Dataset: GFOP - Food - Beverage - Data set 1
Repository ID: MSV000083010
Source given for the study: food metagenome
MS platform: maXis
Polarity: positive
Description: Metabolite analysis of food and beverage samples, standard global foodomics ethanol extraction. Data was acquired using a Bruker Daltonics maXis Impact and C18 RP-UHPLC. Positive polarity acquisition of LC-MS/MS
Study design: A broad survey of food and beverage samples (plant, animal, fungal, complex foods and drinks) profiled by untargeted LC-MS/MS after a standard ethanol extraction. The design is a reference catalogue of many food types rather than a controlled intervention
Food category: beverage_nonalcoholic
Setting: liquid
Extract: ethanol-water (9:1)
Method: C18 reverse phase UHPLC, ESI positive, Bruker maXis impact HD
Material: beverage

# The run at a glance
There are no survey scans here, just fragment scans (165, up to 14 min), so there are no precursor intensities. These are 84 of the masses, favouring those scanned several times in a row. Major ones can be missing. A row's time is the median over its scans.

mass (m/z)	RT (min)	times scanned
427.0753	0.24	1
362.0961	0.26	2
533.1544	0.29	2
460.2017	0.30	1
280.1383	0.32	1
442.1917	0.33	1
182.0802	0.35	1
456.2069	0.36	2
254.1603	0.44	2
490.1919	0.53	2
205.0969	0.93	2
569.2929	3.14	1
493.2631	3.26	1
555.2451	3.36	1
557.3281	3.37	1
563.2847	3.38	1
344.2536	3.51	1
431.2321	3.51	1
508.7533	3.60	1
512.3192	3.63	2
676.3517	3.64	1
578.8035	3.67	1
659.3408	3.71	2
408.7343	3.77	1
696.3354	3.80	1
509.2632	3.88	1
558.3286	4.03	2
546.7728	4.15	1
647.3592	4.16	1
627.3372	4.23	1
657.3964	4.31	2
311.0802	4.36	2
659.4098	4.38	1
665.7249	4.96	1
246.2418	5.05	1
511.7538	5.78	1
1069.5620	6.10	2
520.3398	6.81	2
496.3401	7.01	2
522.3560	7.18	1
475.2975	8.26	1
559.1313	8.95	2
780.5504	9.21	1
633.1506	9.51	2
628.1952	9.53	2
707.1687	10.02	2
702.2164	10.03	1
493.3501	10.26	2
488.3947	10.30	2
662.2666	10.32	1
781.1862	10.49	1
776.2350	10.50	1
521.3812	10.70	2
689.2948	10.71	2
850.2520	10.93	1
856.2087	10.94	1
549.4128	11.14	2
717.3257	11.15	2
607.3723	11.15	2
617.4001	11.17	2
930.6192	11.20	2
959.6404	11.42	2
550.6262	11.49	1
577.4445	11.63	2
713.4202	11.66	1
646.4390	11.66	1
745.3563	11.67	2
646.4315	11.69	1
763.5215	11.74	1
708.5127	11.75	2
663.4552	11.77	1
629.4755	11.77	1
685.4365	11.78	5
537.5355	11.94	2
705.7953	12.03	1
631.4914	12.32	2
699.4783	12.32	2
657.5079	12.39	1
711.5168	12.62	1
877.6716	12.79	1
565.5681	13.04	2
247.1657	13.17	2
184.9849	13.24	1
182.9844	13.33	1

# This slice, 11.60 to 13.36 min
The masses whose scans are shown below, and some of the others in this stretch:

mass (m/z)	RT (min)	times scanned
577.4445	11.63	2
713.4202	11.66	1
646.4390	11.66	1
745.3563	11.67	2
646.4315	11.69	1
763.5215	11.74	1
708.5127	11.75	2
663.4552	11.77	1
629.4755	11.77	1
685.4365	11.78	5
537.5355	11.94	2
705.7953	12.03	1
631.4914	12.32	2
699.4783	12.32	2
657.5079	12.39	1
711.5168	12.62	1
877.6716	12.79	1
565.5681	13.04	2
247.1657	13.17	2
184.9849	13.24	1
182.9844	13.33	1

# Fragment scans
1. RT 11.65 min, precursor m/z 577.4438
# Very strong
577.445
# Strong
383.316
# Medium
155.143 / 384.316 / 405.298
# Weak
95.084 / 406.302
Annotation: Ion formula probably C33H62NaO6+.
Fragment ions:
- 95.084 C7H11+
- 155.143 C10H19O+
- 383.316 C23H43O4+
- 405.298 C23H42NaO4+
- 577.445 C33H62NaO6+ (precursor)

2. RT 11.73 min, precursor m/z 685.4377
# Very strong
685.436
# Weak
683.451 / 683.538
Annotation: The ion is C42H63NaO4P+. Another ion of the same compound would help confirm this.

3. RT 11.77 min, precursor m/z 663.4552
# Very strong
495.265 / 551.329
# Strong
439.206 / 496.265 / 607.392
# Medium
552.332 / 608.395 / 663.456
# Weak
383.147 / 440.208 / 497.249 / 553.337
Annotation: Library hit: Tris(2,4-di-tert-butylphenyl)phosphate; C42H63O4P; [M+H]+; CC(C)(C)c1ccc(OP(=O)(Oc2ccc(C(C)(C)C)cc2C(C)(C)C)Oc2ccc(C(C)(C)C)cc2C(C)(C)C)c(C(C)(C)C)c1. Class: Organic acids and derivatives / Organic phosphoric acids and derivatives.
Fragment ions:
- 495.265 C30H40O4P+
- 551.329 C34H48O4P+
- 607.392 C38H56O4P+ loss of C4H8
- 663.456 C42H64O4P+ (precursor)

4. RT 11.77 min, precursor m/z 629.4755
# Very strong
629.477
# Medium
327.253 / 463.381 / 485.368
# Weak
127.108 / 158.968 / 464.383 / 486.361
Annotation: The ion is C37H66NaO6+.

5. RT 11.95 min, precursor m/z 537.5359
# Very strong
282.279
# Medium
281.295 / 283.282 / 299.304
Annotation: [M+H]+ of C34H68N2O2; a weak lead is N-[2-(hexadecanoylamino)ethyl]hexadecanamide, CCCCCCCCCCCCCCCC(=O)NCCNC(=O)CCCCCCCCCCCCCCC or something close to it. Estimated probability 0.68. Class: Fatty Acyls.
Fragment ions:
- 281.295 C18H37N2+
- 282.279 C18H36NO+
- 299.304 C18H39N2O+

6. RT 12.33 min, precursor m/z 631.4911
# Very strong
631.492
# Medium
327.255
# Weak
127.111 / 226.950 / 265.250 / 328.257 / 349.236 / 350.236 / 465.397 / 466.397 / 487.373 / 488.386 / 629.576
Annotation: The ion is C37H68NaO6+. This scan alone may not settle the call.

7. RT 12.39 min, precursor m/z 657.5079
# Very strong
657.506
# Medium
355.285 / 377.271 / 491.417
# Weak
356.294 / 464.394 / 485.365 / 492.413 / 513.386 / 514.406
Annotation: Ion formula probably C39H70NaO6+. This scan alone may not settle the call.

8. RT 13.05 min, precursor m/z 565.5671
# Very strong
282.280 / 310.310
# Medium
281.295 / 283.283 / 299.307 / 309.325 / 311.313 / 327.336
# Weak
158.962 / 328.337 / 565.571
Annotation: [M+H]+ of C36H72N2O2; a weak lead is N-[2-(hexadecanoylamino)ethyl]octadecanamide, CCCCCCCCCCCCCCCCCC(=O)NCCNC(=O)CCCCCCCCCCCCCCC or something close to it. Estimated probability 0.64. Class: Fatty Acyls.
Fragment ions:
- 281.295 C18H37N2+
- 282.280 C18H36NO+
- 309.325 C20H41N2+
- 310.310 C20H40NO+
- 327.336 C20H43N2O+
- 565.571 C36H73N2O2+ (precursor)

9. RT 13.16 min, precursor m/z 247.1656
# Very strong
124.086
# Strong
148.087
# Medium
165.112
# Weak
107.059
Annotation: Ion formula probably C12H19N6+. Estimated probability 0.74.
Fragment ions:
- 107.059 C6H7N2+
- 124.086 C6H10N3+
- 148.087 C8H10N3+ loss of C4H9N3

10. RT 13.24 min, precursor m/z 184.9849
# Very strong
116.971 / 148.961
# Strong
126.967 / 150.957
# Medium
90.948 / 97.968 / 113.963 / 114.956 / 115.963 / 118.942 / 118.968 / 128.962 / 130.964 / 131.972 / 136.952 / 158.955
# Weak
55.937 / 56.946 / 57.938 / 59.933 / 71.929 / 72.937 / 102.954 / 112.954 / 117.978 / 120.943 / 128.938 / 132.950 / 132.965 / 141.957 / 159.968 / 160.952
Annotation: Reads as inorganic or metal-containing ion. Estimated probability 0.80.

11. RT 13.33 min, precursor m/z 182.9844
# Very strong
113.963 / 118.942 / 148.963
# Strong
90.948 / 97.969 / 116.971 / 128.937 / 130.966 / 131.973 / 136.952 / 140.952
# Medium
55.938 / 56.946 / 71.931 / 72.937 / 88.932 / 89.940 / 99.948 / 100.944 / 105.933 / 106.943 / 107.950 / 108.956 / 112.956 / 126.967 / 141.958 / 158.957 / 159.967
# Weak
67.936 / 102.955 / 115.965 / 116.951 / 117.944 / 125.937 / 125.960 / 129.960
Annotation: Reads as inorganic or metal-containing ion. Estimated probability 0.80.

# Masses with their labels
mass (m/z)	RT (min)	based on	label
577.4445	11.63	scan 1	tentatively C33H62NaO6+
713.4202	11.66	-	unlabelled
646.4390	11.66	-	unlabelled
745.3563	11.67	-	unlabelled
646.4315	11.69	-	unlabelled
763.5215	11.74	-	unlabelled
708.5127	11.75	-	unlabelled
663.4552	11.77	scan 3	putatively Tris(2,4-di-tert-butylphenyl)phosphate, C42H63O4P [M+H]+, usually a lab contaminant
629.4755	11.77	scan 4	probably C37H66NaO6+
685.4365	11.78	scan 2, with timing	probably [M+Na]+ of the molecule that gives 663.4552 (putatively Tris(2,4-di-tert-butylphenyl)phosphate), usually a lab contaminant
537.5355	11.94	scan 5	tentatively N-[2-(hexadecanoylamino)ethyl]hexadecanamide or an isomer, C34H68N2O2 [M+H]+, usually a lab contaminant
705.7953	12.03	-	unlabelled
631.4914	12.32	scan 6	probably C37H68NaO6+
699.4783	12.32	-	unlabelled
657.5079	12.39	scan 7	tentatively C39H70NaO6+
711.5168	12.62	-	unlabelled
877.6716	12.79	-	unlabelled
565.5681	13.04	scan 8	tentatively N-[2-(hexadecanoylamino)ethyl]octadecanamide or an isomer, C36H72N2O2 [M+H]+, usually a lab contaminant
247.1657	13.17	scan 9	tentatively C12H19N6+
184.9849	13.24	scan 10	probably an inorganic or metal-containing ion
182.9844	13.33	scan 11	probably an inorganic or metal-containing ion

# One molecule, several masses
- At 11.77 min, 2 masses probably come from one molecule, putatively Tris(2,4-di-tert-butylphenyl)phosphate (C42H63O4P), usually a lab contaminant: 663.4552 [M+H]+ and 685.4365 [M+Na]+.